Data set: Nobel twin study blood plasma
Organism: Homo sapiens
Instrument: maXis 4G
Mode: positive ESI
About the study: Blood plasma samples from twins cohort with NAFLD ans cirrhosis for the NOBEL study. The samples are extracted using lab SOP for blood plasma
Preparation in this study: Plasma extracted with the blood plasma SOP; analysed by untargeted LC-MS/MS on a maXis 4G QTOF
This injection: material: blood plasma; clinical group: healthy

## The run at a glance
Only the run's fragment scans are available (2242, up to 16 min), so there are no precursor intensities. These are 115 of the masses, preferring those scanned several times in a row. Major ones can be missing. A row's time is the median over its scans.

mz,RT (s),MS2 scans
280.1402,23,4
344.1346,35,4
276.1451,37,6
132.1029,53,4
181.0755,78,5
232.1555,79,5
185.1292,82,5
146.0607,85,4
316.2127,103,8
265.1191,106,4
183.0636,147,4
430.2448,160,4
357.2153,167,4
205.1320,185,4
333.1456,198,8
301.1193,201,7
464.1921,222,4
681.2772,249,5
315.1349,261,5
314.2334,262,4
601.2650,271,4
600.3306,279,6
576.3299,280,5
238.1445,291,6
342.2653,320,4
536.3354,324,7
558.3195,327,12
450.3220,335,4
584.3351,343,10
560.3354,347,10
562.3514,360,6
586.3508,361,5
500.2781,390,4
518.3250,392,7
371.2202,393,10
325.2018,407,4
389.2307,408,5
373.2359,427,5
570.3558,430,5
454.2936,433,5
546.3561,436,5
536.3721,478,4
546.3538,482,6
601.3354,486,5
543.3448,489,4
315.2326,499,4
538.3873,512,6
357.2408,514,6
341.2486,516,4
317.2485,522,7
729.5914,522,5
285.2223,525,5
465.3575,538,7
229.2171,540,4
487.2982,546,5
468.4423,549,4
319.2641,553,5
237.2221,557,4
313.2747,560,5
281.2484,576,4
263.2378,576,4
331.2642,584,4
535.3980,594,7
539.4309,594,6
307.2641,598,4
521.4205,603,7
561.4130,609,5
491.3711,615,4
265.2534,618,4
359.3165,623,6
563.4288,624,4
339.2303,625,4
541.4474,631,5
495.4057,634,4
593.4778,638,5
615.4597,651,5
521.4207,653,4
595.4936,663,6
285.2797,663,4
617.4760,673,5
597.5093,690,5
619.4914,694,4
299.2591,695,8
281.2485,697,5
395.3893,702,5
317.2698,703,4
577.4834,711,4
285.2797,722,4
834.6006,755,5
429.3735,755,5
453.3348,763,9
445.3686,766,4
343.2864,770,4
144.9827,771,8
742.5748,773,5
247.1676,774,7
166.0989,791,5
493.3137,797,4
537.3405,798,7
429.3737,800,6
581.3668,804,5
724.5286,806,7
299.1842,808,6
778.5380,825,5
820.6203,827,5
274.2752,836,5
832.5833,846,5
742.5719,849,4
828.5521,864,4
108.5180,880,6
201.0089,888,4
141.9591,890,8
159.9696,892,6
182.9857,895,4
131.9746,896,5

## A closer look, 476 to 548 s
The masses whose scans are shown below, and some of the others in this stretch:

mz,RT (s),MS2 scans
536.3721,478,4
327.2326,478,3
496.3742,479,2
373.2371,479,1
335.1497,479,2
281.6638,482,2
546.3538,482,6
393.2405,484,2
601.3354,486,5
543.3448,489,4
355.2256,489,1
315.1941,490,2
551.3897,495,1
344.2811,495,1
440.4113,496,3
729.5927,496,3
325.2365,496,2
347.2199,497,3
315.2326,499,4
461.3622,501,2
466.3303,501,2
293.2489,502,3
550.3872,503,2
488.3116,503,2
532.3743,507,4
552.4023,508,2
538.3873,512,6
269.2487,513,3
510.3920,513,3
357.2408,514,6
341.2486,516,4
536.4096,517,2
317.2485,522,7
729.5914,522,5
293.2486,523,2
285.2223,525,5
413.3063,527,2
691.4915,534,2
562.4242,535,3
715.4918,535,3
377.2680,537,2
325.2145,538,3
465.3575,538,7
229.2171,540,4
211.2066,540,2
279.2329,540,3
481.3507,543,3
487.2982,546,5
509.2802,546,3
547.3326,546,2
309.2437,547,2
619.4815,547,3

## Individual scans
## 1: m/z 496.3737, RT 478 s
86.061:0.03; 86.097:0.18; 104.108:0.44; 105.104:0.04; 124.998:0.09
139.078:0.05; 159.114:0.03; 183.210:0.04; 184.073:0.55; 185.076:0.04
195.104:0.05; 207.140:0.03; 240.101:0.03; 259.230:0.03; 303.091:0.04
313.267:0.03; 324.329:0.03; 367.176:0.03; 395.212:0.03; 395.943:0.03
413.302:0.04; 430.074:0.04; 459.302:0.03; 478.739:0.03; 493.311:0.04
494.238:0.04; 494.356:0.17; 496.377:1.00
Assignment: Tentatively the lipid LPC O-17:0 (C25H54NO6P, [M+H]+). Confidence 0.70.
Peak assignments: 496.377 C25H55NO6P+ precursor; 413.302 C20H46O6P+ (loss of C5H9N); 324.329 C21H42NO+; 207.140 C13H19O2+; 195.104 C11H15O3+; 184.073 C5H15NO4P+; 104.108 C5H14NO+; 86.097 C5H12N+; 86.061 C4H8NO+

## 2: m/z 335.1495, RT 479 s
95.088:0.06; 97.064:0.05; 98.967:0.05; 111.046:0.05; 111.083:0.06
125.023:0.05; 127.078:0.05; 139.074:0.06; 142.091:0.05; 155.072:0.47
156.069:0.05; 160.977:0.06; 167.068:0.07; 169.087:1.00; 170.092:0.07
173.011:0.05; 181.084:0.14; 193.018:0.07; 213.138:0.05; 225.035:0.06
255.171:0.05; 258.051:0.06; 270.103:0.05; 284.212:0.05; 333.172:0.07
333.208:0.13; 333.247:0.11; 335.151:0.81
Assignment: Likely formula C18H22O6 ([M+H]+, ion C18H23O6+). Confidence 0.76.
Peak assignments: 335.151 C18H23O6+ precursor; 169.087 C9H13O3+; 155.072 C8H11O3+; 125.023 C6H5O3+; 97.064 C6H9O+

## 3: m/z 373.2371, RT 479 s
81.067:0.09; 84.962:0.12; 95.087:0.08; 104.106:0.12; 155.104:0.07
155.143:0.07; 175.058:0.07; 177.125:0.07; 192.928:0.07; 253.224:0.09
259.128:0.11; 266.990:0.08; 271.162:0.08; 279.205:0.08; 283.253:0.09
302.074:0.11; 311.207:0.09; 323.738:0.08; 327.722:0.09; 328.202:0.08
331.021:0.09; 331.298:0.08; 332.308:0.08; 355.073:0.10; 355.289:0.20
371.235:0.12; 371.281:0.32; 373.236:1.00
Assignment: Small ions: 104.106 C5H14NO+. Often a marker: 104.106 (choline); isomers are possible.

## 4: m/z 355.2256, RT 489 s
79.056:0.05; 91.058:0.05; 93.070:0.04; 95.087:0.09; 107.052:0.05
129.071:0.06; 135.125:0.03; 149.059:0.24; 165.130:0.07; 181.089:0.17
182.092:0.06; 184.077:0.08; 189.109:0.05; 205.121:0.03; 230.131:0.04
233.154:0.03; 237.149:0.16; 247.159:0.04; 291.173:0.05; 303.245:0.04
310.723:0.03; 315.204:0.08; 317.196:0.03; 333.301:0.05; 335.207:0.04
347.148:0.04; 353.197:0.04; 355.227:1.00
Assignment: Small ions: 129.071 C10H9+, 95.087 C7H11+, 93.070 C7H9+.

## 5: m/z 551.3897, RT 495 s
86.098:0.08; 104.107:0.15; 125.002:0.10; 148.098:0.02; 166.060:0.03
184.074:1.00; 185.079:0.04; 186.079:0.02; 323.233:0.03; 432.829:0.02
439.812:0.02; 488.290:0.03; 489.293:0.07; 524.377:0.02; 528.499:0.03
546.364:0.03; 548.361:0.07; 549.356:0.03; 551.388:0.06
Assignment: Ion formula probably C28H57NO7P+. What was isolated is the M+1 isotope of that ion. Confidence 0.63.

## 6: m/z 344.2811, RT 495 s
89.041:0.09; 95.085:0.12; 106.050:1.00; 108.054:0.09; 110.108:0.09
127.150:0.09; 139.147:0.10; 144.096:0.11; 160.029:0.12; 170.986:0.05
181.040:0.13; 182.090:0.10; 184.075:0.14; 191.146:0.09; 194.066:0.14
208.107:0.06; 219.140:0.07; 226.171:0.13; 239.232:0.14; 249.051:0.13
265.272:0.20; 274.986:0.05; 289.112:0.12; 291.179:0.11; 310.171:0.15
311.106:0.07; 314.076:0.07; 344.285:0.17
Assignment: Ion formula probably C19H38NO4+.

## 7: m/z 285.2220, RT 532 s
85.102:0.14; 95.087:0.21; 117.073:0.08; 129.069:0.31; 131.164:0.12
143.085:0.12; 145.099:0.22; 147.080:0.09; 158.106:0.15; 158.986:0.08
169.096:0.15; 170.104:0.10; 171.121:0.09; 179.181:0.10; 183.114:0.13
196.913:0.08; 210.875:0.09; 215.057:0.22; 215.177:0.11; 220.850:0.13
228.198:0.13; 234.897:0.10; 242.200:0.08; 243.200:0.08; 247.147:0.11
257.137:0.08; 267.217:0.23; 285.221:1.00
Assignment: Likely formula C20H28O ([M+H]+, ion C20H29O+).

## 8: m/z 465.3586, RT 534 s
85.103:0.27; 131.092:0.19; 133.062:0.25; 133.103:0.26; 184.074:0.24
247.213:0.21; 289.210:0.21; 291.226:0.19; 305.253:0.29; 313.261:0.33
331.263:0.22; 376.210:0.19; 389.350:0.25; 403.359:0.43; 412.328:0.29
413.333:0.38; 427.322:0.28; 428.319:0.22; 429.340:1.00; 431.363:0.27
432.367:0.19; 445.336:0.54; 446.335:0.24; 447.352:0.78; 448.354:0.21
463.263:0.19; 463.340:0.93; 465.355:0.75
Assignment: Mass differences fit 2 H2O to 429.340.

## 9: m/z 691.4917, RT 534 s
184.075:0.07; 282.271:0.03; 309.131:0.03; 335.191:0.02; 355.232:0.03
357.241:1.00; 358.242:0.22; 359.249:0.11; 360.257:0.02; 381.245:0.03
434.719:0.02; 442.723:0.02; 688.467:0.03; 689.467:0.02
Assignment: Ion formula probably C42H68NaO6+. Confidence 0.59.
Peak assignments: 357.241 C21H34NaO3+

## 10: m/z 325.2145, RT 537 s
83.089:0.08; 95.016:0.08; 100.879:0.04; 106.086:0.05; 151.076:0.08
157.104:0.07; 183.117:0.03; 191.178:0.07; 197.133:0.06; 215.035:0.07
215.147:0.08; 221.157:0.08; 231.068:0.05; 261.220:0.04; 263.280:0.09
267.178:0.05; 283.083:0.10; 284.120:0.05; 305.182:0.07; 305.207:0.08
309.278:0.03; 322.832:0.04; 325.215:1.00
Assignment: Ion formula C20H30NaO2+; adduct and structure open. This ion alone may not settle the call.

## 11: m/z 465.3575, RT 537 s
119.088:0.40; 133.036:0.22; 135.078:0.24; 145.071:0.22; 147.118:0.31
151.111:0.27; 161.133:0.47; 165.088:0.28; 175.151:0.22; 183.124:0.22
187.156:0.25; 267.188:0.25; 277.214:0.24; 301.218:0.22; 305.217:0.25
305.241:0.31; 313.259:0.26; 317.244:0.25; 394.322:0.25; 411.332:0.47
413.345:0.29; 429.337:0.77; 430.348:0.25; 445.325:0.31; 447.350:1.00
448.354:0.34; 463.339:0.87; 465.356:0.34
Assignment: Ion formula probably C28H49O5+.

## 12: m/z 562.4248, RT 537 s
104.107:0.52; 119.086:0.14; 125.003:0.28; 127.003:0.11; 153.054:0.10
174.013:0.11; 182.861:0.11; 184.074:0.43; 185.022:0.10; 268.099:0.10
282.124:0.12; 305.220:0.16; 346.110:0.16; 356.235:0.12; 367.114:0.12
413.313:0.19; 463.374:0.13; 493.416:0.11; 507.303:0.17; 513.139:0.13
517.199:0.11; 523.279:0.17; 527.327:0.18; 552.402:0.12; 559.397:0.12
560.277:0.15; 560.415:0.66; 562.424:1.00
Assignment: Ion formula probably C30H61NO6P+.

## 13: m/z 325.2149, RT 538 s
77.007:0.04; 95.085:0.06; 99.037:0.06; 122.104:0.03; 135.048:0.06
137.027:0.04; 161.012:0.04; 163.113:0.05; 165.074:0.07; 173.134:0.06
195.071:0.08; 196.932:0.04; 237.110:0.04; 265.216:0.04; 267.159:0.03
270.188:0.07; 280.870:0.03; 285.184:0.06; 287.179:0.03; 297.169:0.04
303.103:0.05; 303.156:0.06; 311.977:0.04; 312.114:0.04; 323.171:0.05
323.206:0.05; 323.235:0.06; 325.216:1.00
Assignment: Ion formula C20H30NaO2+; adduct and structure open. This ion alone may not settle the call.

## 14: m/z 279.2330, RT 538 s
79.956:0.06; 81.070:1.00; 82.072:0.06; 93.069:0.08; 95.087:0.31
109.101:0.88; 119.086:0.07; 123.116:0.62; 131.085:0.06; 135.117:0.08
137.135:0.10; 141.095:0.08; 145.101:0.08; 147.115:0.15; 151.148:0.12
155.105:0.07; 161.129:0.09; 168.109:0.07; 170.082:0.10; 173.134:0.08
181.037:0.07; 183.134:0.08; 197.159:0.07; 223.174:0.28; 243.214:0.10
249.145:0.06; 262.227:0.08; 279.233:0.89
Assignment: Likely the lipid FA 18:3 (C18H30O2, [M+H]+). Confidence 0.77.
Peak assignments: 279.233 C18H31O2+ precursor; 151.148 C11H19+; 145.101 C11H13+; 135.117 C10H15+; 123.116 C9H15+; 119.086 C9H11+; 109.101 C8H13+; 95.087 C7H11+; 81.070 C6H9+

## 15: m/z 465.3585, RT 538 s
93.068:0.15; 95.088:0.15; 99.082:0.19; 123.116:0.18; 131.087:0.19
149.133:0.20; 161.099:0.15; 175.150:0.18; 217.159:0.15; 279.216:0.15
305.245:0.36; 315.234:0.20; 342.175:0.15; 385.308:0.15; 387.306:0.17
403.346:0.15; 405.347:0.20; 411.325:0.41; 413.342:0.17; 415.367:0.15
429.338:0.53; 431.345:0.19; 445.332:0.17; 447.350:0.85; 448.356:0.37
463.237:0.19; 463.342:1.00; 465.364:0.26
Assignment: Ion formula C28H49O5+; adduct and structure open.

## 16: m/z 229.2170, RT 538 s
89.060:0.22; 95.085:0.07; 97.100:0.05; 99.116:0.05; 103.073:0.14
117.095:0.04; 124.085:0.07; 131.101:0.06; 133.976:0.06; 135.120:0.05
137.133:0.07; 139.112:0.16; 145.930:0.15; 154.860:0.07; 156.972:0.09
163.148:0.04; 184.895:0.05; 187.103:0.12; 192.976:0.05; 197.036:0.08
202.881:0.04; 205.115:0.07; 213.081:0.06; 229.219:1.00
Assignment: Small ions: 99.116 C7H15+, 97.100 C7H13+, 89.060 C4H9O2+. Often a marker: 89.060 (polyethylene glycol unit); isomers are possible.

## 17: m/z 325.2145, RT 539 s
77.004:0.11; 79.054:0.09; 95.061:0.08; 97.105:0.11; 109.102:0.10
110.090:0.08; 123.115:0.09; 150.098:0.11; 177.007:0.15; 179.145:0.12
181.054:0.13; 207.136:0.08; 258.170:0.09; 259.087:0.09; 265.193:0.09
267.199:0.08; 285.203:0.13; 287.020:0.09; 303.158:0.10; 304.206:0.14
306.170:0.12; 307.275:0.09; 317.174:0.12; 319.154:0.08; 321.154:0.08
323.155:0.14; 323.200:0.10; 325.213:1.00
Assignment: Ion formula C20H30NaO2+; adduct and structure open. This ion alone may not settle the call. Much of the strong signal is not assigned to this ion.

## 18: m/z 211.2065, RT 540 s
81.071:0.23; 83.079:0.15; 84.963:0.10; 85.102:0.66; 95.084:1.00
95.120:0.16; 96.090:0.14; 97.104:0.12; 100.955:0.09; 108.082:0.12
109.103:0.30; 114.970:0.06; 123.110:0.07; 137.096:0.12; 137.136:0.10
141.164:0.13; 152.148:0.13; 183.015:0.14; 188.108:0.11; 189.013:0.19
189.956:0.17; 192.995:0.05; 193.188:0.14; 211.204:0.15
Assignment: Ion formula probably C14H27O+.

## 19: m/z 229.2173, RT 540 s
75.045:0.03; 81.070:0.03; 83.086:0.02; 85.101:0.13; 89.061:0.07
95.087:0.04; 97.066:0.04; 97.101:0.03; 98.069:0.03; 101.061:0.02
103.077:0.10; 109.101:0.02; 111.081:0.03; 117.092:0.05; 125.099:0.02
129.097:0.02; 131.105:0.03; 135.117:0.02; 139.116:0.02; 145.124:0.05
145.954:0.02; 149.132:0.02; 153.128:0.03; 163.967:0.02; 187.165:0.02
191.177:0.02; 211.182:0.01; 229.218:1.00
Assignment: Likely formula C14H28O2 ([M+H]+, ion C14H29O2+). Confidence 0.96. Likely class: Fatty Acyls.
Peak assignments: 229.218 C14H29O2+ precursor; 149.132 C11H17+; 145.124 C8H17O2+ (loss of C6H12); 117.092 C6H13O2+; 111.081 C7H11O+; 109.101 C8H13+; 101.061 C5H9O2+; 97.101 C7H13+; 85.101 C6H13+; 83.086 C6H11+; 81.070 C6H9+; 75.045 C3H7O2+

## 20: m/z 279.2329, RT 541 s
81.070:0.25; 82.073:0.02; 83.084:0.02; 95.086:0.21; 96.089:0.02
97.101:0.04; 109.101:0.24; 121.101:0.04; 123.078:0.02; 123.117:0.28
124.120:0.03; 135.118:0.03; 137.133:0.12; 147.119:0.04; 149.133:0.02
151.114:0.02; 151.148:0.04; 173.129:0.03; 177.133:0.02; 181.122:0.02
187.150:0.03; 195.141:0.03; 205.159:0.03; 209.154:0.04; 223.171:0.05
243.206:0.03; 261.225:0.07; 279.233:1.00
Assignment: Likely the lipid FA 18:3 (C18H30O2, [M+H]+). Confidence 0.81.
Peak assignments: 279.233 C18H31O2+ precursor; 223.171 C14H23O2+ (loss of C4H8); 209.154 C13H21O2+ (loss of C5H10); 205.159 C14H21O+ (loss of C4H10O); 181.122 C11H17O2+ (loss of C7H14); 151.148 C11H19+; 149.133 C11H17+; 137.133 C10H17+; 135.118 C10H15+; 123.117 C9H15+; 121.101 C9H13+; 109.101 C8H13+; 97.101 C7H13+; 95.086 C7H11+; 81.070 C6H9+

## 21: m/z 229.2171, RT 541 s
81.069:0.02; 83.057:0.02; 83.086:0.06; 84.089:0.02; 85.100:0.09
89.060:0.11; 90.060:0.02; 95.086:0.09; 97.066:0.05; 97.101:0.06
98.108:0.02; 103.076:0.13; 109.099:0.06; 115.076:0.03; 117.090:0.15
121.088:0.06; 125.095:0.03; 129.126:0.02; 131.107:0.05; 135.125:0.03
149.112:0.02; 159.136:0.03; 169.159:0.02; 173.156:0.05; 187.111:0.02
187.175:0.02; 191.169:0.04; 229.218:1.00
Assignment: Ion formula C14H29O2+; adduct and structure open.

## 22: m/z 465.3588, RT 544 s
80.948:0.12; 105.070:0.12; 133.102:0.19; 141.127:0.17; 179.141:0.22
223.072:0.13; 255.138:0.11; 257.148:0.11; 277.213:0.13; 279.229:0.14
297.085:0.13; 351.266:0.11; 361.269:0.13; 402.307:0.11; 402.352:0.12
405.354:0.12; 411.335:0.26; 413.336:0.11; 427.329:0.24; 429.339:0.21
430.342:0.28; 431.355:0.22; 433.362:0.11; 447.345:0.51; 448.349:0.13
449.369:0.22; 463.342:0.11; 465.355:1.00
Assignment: Mass differences fit 2 H2O to 429.339. Small ions: 133.102 C10H13+, 105.070 C8H9+.

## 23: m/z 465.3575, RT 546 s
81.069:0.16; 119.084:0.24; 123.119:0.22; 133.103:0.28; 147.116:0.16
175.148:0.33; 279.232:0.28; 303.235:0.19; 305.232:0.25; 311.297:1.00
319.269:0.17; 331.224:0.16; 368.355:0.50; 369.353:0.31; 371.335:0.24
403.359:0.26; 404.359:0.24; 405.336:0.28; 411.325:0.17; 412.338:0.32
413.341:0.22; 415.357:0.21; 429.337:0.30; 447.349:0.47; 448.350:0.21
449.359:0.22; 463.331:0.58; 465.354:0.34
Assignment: Ion formula probably C28H49O5+. A better scan would help confirm this.

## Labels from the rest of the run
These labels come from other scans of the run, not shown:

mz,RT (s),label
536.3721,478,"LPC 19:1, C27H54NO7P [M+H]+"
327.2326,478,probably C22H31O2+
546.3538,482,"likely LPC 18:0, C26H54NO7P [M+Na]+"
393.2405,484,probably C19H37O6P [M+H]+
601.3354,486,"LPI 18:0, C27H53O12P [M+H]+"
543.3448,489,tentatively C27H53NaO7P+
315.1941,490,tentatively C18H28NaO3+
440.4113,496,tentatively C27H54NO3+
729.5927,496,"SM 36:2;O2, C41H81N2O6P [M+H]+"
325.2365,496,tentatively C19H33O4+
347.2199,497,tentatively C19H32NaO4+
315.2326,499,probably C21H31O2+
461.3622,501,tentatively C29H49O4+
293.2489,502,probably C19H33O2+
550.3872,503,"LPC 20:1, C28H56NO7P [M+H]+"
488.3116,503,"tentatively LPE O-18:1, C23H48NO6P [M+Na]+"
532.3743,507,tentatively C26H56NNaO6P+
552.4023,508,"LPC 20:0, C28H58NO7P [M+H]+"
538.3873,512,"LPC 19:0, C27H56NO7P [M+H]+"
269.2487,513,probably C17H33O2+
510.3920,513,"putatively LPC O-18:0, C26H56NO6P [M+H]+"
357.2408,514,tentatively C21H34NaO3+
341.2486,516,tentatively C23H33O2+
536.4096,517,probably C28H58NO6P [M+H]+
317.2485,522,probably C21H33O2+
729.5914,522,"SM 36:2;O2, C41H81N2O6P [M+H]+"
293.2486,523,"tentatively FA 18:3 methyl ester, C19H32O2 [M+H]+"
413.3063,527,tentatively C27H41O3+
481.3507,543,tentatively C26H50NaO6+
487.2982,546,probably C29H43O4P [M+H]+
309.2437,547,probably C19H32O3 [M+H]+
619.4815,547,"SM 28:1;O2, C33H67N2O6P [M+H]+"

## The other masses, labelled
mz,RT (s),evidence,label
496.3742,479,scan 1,"tentatively LPC O-17:0, C25H54NO6P [M+H]+"
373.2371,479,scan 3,unknown
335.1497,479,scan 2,probably C18H22O6 [M+H]+
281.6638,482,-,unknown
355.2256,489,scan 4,unknown
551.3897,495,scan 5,perhaps an isotope peak of C28H57NO7P+
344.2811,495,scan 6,tentatively C19H38NO4+
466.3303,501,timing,probably [M+H]+ of the molecule that gives 488.3116 (tentatively LPE O-18:1)
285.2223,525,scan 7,probably C20H28O [M+H]+
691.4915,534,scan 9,tentatively C42H68NaO6+
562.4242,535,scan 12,tentatively C30H61NO6P+
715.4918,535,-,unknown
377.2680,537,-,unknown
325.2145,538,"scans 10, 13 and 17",probably C20H30NaO2+
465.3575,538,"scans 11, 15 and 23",tentatively C28H49O5+
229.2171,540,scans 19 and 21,probably C14H28O2 [M+H]+
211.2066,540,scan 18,tentatively C14H27O+
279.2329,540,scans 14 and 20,"likely FA 18:3, C18H30O2 [M+H]+"
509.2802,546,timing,probably [M+Na]+ of the molecule that gives 487.2982 (C29H43O4P)
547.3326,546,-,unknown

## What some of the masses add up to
- At 503 s, 2 masses probably come from one molecule, tentatively LPE O-18:1 (C23H48NO6P): 488.3116 [M+Na]+ and 466.3303 [M+H]+.
- At 546 s, 2 masses probably come from one molecule, C29H43O4P: 487.2982 [M+H]+ and 509.2802 [M+Na]+.